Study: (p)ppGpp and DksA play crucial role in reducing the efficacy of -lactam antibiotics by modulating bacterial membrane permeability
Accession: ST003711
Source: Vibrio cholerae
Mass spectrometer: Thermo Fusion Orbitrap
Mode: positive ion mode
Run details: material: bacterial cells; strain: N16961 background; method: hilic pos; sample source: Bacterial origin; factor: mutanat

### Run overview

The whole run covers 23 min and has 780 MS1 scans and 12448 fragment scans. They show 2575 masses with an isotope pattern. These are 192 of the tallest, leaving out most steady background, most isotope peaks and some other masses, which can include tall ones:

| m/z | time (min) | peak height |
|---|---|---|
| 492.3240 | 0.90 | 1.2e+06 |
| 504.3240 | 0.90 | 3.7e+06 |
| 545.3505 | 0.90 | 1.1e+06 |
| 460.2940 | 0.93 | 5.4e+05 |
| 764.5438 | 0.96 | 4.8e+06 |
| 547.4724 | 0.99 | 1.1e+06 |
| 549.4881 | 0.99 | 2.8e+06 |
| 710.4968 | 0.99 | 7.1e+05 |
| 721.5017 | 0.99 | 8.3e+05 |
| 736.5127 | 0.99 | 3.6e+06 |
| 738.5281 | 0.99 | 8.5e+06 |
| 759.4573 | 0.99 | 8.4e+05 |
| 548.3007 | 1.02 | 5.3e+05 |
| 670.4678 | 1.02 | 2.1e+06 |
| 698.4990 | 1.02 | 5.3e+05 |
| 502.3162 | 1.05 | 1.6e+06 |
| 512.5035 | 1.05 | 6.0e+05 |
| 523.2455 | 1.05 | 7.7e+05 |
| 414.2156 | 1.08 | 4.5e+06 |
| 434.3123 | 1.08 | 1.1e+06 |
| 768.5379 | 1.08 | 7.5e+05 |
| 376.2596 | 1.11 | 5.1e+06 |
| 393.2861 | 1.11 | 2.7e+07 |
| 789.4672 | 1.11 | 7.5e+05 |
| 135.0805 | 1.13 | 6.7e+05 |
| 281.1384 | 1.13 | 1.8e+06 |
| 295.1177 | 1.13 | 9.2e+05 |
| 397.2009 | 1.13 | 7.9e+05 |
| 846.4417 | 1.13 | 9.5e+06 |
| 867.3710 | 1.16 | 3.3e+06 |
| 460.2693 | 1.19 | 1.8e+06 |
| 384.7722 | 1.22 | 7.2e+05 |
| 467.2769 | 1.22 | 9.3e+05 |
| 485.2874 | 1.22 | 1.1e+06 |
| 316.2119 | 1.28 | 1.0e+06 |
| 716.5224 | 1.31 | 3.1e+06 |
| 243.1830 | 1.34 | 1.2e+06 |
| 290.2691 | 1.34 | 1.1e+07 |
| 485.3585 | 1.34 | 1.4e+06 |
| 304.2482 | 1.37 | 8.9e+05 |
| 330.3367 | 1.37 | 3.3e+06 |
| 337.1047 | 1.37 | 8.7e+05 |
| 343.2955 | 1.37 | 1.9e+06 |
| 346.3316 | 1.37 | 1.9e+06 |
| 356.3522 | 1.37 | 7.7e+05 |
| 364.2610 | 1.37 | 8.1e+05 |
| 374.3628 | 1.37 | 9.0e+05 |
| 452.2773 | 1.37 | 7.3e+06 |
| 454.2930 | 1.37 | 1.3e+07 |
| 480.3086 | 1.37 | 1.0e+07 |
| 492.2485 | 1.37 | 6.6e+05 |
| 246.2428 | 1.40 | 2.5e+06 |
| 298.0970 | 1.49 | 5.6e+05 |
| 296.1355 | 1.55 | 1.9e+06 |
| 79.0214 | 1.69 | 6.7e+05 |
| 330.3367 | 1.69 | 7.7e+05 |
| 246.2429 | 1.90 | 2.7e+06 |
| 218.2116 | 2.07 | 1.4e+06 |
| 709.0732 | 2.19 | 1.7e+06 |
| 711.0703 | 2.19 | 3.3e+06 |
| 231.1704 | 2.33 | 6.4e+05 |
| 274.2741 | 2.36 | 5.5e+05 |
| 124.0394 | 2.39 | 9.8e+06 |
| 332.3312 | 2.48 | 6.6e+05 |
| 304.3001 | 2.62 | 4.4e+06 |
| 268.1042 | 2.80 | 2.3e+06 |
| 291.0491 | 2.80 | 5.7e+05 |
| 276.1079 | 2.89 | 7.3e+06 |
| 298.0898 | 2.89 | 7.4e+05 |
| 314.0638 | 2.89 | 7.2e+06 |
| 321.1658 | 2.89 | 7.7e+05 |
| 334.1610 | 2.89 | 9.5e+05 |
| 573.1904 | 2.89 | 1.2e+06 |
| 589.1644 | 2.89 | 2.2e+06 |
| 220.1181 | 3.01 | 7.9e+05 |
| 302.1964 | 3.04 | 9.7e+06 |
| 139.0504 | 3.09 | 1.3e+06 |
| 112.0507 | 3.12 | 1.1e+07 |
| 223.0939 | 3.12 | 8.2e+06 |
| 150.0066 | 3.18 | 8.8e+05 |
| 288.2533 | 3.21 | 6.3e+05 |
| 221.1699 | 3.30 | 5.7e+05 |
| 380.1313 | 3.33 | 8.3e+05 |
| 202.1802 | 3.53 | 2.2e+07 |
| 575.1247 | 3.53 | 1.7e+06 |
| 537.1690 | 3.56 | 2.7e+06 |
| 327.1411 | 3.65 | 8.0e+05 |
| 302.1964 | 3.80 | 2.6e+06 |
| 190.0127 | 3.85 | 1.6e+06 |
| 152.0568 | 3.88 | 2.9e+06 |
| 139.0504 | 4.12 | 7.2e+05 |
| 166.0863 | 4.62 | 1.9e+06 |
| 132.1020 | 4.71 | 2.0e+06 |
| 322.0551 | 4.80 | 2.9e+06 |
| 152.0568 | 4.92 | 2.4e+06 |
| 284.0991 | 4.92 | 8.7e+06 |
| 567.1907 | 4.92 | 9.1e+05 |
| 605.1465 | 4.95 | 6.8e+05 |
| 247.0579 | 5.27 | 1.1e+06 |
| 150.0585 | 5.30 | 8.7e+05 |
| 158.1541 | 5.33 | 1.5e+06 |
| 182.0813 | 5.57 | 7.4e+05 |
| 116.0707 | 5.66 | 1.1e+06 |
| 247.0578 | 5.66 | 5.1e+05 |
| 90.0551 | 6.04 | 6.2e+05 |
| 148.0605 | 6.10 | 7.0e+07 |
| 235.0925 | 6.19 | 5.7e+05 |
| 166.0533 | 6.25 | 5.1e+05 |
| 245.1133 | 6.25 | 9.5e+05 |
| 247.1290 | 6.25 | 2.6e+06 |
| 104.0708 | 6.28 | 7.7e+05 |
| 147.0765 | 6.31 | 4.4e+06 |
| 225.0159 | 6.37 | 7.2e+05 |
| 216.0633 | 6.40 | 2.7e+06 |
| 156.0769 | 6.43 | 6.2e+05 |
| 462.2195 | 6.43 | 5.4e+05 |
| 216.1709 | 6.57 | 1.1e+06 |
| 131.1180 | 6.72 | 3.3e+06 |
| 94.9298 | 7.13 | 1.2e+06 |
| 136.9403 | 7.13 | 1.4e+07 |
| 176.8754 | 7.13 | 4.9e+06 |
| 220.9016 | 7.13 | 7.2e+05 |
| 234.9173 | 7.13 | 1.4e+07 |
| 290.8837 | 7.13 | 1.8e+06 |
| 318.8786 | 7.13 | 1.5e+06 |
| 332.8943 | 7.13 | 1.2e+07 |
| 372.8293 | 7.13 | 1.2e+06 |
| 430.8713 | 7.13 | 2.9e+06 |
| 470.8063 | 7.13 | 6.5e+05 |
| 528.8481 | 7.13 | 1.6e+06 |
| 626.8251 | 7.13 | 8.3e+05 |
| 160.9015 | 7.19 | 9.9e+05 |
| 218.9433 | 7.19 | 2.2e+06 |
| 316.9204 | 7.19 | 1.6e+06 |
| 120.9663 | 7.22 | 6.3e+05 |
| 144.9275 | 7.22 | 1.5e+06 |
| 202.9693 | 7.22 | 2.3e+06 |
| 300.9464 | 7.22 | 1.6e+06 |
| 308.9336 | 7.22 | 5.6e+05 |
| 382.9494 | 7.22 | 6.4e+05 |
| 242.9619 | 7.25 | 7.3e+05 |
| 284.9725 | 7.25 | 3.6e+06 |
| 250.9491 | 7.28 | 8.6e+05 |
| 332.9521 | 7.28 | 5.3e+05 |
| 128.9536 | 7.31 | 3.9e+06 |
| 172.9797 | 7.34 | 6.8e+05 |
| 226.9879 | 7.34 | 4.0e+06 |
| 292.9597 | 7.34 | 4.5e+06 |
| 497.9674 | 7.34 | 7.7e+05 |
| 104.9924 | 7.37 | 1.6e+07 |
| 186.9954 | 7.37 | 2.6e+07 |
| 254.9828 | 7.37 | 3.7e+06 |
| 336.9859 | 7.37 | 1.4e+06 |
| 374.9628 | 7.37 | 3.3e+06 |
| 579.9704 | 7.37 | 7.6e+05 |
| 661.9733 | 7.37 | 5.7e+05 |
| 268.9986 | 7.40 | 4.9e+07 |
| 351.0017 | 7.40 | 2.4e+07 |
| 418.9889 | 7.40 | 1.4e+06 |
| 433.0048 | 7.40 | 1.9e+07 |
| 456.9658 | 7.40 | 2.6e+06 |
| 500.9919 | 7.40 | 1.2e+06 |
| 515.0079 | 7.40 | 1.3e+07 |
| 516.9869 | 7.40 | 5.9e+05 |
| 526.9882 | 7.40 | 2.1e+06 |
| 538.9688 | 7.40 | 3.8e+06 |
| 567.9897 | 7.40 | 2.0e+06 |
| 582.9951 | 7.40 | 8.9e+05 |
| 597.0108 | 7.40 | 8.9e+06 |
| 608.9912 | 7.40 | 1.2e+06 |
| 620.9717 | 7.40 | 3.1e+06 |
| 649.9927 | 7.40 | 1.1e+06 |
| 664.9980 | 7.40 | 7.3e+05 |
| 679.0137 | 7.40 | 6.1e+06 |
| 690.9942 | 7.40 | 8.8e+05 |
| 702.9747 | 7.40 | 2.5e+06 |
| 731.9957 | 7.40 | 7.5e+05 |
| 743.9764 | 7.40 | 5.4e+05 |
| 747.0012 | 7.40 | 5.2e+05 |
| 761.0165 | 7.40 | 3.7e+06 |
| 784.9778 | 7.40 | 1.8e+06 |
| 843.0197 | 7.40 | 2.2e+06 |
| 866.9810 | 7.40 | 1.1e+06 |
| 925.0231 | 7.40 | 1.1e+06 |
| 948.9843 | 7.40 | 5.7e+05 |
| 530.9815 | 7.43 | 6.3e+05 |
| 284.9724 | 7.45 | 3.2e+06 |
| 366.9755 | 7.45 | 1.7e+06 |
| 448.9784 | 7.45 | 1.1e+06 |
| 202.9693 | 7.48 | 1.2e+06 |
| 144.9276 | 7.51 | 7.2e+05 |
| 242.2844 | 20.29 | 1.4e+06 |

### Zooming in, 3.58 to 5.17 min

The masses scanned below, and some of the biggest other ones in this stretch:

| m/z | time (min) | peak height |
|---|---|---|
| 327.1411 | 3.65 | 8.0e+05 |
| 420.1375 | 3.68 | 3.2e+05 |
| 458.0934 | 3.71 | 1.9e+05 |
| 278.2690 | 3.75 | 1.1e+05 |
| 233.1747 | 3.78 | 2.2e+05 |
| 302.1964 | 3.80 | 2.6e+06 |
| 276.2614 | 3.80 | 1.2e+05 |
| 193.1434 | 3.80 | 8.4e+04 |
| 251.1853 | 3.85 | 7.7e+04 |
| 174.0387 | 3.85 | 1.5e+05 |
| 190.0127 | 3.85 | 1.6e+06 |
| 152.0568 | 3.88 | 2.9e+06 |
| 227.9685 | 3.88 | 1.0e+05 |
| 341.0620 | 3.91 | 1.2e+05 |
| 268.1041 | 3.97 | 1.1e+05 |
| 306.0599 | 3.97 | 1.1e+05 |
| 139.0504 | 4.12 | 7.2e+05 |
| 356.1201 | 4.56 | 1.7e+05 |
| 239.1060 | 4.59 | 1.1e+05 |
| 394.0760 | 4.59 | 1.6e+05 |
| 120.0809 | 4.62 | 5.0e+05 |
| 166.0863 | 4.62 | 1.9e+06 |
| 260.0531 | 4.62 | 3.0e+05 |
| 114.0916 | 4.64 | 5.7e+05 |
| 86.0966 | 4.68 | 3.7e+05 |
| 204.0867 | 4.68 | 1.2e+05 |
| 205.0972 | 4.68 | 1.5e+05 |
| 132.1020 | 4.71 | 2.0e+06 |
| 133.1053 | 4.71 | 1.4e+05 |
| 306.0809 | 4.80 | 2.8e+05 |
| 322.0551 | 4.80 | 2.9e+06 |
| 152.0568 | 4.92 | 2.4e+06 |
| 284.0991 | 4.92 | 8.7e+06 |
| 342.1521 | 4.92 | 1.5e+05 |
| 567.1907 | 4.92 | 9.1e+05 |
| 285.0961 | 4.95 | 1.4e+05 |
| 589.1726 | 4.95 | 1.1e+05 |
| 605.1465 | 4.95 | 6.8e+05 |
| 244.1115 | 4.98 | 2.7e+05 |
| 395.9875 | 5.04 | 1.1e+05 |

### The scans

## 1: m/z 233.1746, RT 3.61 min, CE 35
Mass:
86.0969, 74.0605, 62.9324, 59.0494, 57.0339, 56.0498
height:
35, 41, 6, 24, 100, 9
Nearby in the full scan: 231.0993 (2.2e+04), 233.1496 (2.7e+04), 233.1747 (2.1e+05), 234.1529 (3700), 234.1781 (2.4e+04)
Unassigned.

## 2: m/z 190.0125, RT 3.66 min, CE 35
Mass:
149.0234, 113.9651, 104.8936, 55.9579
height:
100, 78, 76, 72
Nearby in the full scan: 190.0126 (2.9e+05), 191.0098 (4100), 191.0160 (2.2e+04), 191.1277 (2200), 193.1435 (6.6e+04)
The ion is C5H5KN5O+. Another ion of the same compound would help confirm this. Some main peaks are unassigned, so the spectrum may be mixed.

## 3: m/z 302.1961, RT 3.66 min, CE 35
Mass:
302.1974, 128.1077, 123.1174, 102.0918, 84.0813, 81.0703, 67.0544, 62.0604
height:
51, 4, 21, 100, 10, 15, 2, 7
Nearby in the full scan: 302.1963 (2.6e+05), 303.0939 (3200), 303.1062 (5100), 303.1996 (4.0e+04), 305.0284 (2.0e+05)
[M+H]+ of C15H27NO5; best candidate, uncertain: CC1(C)CC(OC(=O)CCC(=O)O)CC(C)(C)N1CCO. Confidence 0.64.
Peak formulas, by exact mass: m/z 62.0604 C2H8NO+; m/z 81.0703 C6H9+; m/z 84.0813 C5H10N+; m/z 102.0918 C5H12NO+; m/z 123.1174 C9H15+; m/z 302.1974 C15H28NO5+ (precursor)
Ranked candidates for C15H27NO5 [M+H]+: 0.64 CC1(C)CC(OC(=O)CCC(=O)O)CC(C)(C)N1CCO; 0.05 CC1(C)CC(O)CC(C)(C)N1CCOC(=O)CCC(=O)O; 0.04 CCON1C(C)(C)CC(OC(=O)CCC(=O)O)CC1(C)C; 0.03 CC(O)N1C(C)(C)CC(OC(=O)CCC(=O)O)CC1(C)C; 0.24 something else

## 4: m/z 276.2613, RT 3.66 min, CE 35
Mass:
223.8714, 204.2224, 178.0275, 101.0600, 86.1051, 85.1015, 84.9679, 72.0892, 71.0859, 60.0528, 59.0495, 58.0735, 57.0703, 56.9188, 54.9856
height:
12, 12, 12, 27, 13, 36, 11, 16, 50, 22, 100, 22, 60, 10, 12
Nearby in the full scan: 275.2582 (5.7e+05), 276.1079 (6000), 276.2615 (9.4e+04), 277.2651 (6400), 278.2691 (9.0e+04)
Likely formula C16H34O3 ([M+H]+, ion C16H35O3+). The selected precursor is its M+1 isotope peak. Confidence 0.91.

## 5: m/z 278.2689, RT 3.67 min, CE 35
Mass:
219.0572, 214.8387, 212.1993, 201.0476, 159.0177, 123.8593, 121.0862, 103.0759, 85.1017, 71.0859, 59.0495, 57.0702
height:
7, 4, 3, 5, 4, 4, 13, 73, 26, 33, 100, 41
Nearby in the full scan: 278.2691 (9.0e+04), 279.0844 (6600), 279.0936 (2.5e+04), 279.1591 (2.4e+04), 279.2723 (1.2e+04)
[M+NH4]+ of C15H32O3; a weak lead is 1-[2-(2-methoxyethoxy)ethoxy]decane, CCCCCCCCCCOCCOCCOC or something close to it. Confidence 0.52. Class: Organooxygen compounds.
Peak formulas, by exact mass: m/z 57.0702 C4H9+; m/z 59.0495 C3H7O+; m/z 71.0859 C5H11+; m/z 85.1017 C6H13+; m/z 103.0759 C5H11O2+; m/z 121.0862 C5H13O3+

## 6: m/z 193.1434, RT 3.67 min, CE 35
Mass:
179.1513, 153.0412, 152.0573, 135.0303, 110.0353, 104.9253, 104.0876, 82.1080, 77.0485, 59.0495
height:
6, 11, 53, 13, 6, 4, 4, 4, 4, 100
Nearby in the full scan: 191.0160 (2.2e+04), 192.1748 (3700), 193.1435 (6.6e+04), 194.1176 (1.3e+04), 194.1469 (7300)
Likely formula C9H20O4 ([M+H]+, ion C9H21O4+). Confidence 0.83. Class: Organooxygen compounds.
Peak formulas, by exact mass: m/z 59.0495 C3H7O+
Ranked candidates for C9H20O4 [M+H]+: 0.09 2-[2-(2-hydroxypropoxy)propoxy]propan-1-ol, CC(O)COC(C)COC(C)CO; 0.04 1-[2-(2-hydroxypropoxy)propoxy]propan-2-ol, CC(O)COCC(C)OCC(C)O; 0.87 something else

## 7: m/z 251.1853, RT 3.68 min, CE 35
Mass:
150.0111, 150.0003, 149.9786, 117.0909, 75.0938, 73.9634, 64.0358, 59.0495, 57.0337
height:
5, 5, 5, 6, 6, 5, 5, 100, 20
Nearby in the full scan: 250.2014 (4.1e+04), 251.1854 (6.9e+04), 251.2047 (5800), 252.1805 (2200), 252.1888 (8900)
[M+H]+ of C12H26O5; best candidate, uncertain: Tetrapropylene glycol, CC(O)COC(C)COC(C)COC(C)CO. Confidence 0.51. Class: Organooxygen compounds.
Peak formulas, by exact mass: m/z 57.0337 C3H5O+; m/z 59.0495 C3H7O+; m/z 117.0909 C6H13O2+
Ranked candidates for C12H26O5 [M+H]+: 0.51 Tetrapropylene glycol, CC(O)COC(C)COC(C)COC(C)CO; 0.06 CC(O)COC(C)COCC(C)OCC(C)O; 0.05 1-[2-[2-(2-hydroxypropoxy)propoxy]propoxy]propan-2-ol, CC(O)COCC(C)OCC(C)OCC(C)O; 0.05 CC(O)COCC(C)OC(C)COCC(C)O; 0.05 3-[3-[3-(3-hydroxypropoxy)propoxy]propoxy]propan-1-ol, OCCCOCCCOCCCOCCCO; 0.28 something else

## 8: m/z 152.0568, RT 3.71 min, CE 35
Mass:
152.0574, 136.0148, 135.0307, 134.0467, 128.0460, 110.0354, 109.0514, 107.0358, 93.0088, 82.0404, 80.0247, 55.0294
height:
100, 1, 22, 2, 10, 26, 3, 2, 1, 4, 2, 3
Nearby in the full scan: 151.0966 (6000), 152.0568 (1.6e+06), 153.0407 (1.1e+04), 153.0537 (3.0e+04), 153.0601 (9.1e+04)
Comes out with scan 2, and the two masses fit one molecule, C5H5N5O, as [M+K]+ there and [M+H]+ here. Level 2: guanine | C5H5N5O | [M+H]+ | Nc1nc2nc[nH]c2c(=O)[nH]1. Compound class: Organoheterocyclic compounds / Imidazopyrimidines.
Peak formulas, by exact mass: m/z 109.0514 C4H5N4+; m/z 110.0354 C4H4N3O+; m/z 134.0467 C5H4N5+; m/z 135.0307 C5H3N4O+; m/z 152.0574 C5H6N5O+ (precursor)

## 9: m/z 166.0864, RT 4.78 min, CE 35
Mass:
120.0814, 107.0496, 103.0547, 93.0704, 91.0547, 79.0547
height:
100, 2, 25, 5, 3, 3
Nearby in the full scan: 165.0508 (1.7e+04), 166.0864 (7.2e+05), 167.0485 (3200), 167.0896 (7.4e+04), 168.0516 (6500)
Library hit: Phenylalanine; C9H11NO2; [M+H]+; NC(Cc1ccccc1)C(=O)O. Belongs to Organic acids and derivatives / Carboxylic acids and derivatives.
Peak formulas, by exact mass: m/z 79.0547 C6H7+; m/z 91.0547 C7H7+; m/z 93.0704 C7H9+; m/z 103.0547 C8H7+; m/z 107.0496 C7H7O+; m/z 120.0814 C8H10N+

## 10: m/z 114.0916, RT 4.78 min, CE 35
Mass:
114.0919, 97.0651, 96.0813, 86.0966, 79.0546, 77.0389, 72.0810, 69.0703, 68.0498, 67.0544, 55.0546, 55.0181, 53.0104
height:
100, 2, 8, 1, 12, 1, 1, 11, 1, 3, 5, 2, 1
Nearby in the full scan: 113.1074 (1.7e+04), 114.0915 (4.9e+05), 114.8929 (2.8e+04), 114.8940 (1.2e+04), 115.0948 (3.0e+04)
The ion is C6H12NO+. Confidence 1.00.
Peak formulas, by exact mass: m/z 55.0181 C3H3O+; m/z 55.0546 C4H7+; m/z 67.0544 C5H7+; m/z 68.0498 C4H6N+; m/z 69.0703 C5H9+; m/z 72.0810 C4H10N+; m/z 79.0546 C6H7+; m/z 86.0966 C5H12N+; m/z 96.0813 C6H10N+; m/z 97.0651 C6H9O+; m/z 114.0919 C6H12NO+ (precursor)

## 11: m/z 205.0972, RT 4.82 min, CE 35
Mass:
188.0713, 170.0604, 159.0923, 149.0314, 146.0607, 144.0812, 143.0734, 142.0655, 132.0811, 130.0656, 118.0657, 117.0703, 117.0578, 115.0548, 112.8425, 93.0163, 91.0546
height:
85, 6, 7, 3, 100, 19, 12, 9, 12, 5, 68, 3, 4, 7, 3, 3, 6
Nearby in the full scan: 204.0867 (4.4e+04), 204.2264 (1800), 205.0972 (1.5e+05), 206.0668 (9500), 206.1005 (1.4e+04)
Tryptophan, C11H12N2O2, [M+H]+, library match (level 2). SMILES NC(Cc1c[nH]c2ccccc12)C(=O)O. Belongs to Indoles and derivatives.
Peak formulas, by exact mass: m/z 91.0546 C7H7+; m/z 115.0548 C9H7+; m/z 117.0703 C9H9+; m/z 118.0657 C8H8N+ (piece *c1c[nH]c2ccccc12); m/z 130.0656 C9H8N+ indolylmethyl (quinolinium); m/z 132.0811 C9H10N+ (piece *Cc1c[nH]c2ccccc12); m/z 142.0655 C10H8N+; m/z 143.0734 C10H9N+•; m/z 144.0812 C10H10N+; m/z 146.0607 C9H8NO+; m/z 159.0923 C10H11N2+ tryptophan immonium; m/z 170.0604 C11H8NO+; m/z 188.0713 C11H10NO2+

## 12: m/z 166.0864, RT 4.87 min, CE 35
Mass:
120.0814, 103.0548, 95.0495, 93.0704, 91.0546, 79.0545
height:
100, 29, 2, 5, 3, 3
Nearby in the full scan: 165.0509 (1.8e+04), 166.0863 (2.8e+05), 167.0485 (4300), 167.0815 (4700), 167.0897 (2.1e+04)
[M+H]+, C9H11NO2, NC(Cc1ccccc1)C(=O)O, Phenylalanine [level 2]. Class: Organic acids and derivatives > Carboxylic acids and derivatives.
Peak formulas, by exact mass: m/z 79.0545 C6H7+ (piece *c1ccccc1); m/z 91.0546 C7H7+ benzyl/tropylium; m/z 93.0704 C7H9+ (piece *Cc1ccccc1); m/z 95.0495 C6H7O+; m/z 103.0548 C8H7+; m/z 120.0814 C8H10N+ phenylalanine immonium

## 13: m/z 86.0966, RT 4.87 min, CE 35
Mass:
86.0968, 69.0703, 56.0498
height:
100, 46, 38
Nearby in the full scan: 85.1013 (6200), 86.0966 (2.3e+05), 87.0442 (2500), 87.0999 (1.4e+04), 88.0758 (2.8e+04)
The ion is C5H12N+. May be an in-source fragment. Confidence 1.00.
Peak formulas, by exact mass: m/z 56.0498 C3H6N+; m/z 69.0703 C5H9+; m/z 86.0968 C5H12N+ (precursor)

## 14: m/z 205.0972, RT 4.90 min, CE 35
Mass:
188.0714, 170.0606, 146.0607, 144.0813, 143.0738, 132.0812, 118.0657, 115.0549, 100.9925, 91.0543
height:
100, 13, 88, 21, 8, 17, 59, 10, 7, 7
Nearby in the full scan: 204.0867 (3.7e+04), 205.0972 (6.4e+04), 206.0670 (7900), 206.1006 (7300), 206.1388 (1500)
Neutral formula C11H12N2O2 ([M+H]+); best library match Tryptophan, SMILES NC(Cc1c[nH]c2ccccc12)C(=O)O. Compound class: Organoheterocyclic compounds > Indoles and derivatives.
Peak formulas, by exact mass: m/z 91.0543 C7H7+; m/z 115.0549 C9H7+; m/z 118.0657 C8H8N+ (piece *c1c[nH]c2ccccc12); m/z 132.0812 C9H10N+ (piece *Cc1c[nH]c2ccccc12); m/z 144.0813 C10H10N+; m/z 146.0607 C9H8NO+; m/z 170.0606 C11H8NO+; m/z 188.0714 C11H10NO2+

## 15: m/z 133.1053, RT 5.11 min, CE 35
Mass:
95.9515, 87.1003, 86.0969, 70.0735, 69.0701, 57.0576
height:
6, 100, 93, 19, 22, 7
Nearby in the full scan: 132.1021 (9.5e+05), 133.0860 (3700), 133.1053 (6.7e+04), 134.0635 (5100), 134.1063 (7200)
The ion is C6H14NO2+. The selected precursor is its M+1 isotope peak.

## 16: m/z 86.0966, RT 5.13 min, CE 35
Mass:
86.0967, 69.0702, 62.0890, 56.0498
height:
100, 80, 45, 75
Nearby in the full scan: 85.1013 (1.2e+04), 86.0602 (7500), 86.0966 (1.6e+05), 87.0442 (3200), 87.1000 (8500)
Likely formula C5H11N ([M+H]+, ion C5H12N+). Confidence 0.71. Class: Organonitrogen compounds.
Peak formulas, by exact mass: m/z 56.0498 C3H6N+; m/z 69.0702 C5H9+; m/z 86.0967 C5H12N+ (precursor)
Ranked candidates for C5H11N [M+H]+: 0.15 Cyclopentylamine, NC1CCCC1; 0.07 2-methylbutan-1-imine, CCC(C)C=N; 0.05 pent-2-en-3-amine, CC=C(N)CC; 0.03 3-methylbut-2-en-1-amine, CC(C)=CCN; 0.70 something else

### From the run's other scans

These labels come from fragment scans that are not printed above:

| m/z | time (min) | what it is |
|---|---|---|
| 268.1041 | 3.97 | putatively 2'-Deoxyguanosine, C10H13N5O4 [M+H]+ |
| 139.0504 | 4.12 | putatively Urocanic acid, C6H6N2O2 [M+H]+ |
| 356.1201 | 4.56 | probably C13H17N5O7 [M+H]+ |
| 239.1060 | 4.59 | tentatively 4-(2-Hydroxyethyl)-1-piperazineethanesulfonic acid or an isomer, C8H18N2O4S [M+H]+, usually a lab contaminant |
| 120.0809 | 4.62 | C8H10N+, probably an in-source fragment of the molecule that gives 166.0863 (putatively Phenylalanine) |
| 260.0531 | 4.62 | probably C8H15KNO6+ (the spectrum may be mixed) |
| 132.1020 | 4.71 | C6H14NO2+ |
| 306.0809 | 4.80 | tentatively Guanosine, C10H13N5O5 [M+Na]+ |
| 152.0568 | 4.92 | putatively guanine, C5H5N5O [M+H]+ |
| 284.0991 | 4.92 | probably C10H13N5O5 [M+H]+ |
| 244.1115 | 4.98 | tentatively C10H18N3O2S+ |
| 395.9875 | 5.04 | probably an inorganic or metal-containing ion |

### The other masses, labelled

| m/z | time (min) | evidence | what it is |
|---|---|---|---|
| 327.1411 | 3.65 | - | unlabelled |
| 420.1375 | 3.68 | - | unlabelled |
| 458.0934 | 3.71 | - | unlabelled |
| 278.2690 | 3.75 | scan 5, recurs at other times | tentatively 1-[2-(2-methoxyethoxy)ethoxy]decane or an isomer, C15H32O3 [M+NH4]+, usually a lab contaminant (perhaps background, or a peak's tail) |
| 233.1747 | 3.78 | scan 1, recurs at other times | unlabelled (perhaps background, or a peak's tail) |
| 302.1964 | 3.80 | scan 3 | tentatively CC1(C)CC(OC(=O)CCC(=O)O)CC(C)(C)N1CCO, C15H27NO5 [M+H]+, usually a lab contaminant |
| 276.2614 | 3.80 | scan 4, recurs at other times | perhaps an isotope peak of C16H35O3+ (perhaps background, or a peak's tail) |
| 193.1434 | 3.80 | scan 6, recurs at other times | probably C9H20O4 [M+H]+ (perhaps background, or a peak's tail) |
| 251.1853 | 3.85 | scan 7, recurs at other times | tentatively Tetrapropylene glycol, C12H26O5 [M+H]+, usually a lab contaminant (perhaps background, or a peak's tail) |
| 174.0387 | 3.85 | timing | probably [M+Na]+ of the molecule that gives 152.0568 (putatively guanine) |
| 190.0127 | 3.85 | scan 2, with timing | probably [M+K]+ of the molecule that gives 152.0568 (putatively guanine) |
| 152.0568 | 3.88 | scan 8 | putatively guanine, C5H5N5O [M+H]+ |
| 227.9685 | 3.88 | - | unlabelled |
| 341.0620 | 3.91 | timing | probably [2M+K]+ of the molecule that gives 152.0568 (putatively guanine) |
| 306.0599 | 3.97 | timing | probably [M+K]+ of the molecule that gives 268.1041 (putatively 2'-Deoxyguanosine) |
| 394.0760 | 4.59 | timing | probably [M+K]+ of the molecule that gives 356.1201 (C13H17N5O7) |
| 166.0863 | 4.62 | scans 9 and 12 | putatively Phenylalanine, C9H11NO2 [M+H]+ |
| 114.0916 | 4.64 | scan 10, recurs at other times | C6H12NO+ (perhaps background, or a peak's tail) |
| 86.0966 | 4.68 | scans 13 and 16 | probably C5H11N [M+H]+ |
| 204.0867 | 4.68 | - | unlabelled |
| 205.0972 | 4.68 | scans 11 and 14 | putatively Tryptophan, C11H12N2O2 [M+H]+ |
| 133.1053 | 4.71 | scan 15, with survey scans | probably an isotope peak of 132.1020 |
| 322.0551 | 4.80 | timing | probably [M+K]+ of the molecule that gives 306.0809 (tentatively Guanosine) |
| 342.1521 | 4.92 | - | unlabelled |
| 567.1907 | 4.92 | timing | probably [2M+H]+ of the molecule that gives 284.0991 (C10H13N5O5) |
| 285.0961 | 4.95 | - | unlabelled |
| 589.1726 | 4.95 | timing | probably [2M+Na]+ of the molecule that gives 284.0991 (C10H13N5O5) |
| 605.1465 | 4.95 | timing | probably [2M+K]+ of the molecule that gives 284.0991 (C10H13N5O5) |

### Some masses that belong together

- At 3.88 min, 4 masses probably come from one molecule, putatively guanine (C5H5N5O): 152.0568 [M+H]+, 174.0387 [M+Na]+, 190.0127 [M+K]+ and 341.0620 [2M+K]+.
- At 3.97 min, 2 masses probably come from one molecule, putatively 2'-Deoxyguanosine (C10H13N5O4): 268.1041 [M+H]+ and 306.0599 [M+K]+.
- At 4.56 min, 2 masses probably come from one molecule, C13H17N5O7: 356.1201 [M+H]+ and 394.0760 [M+K]+.
- At 4.62 min, 2 masses probably come from one molecule, putatively Phenylalanine (C9H11NO2): 166.0863 [M+H]+ and 120.0809 fragment.
- At 4.80 min, 2 masses probably come from one molecule, tentatively Guanosine (C10H13N5O5): 306.0809 [M+Na]+ and 322.0551 [M+K]+.
- At 4.92 min, 4 masses probably come from one molecule, C10H13N5O5: 284.0991 [M+H]+, 567.1907 [2M+H]+, 589.1726 [2M+Na]+ and 605.1465 [2M+K]+.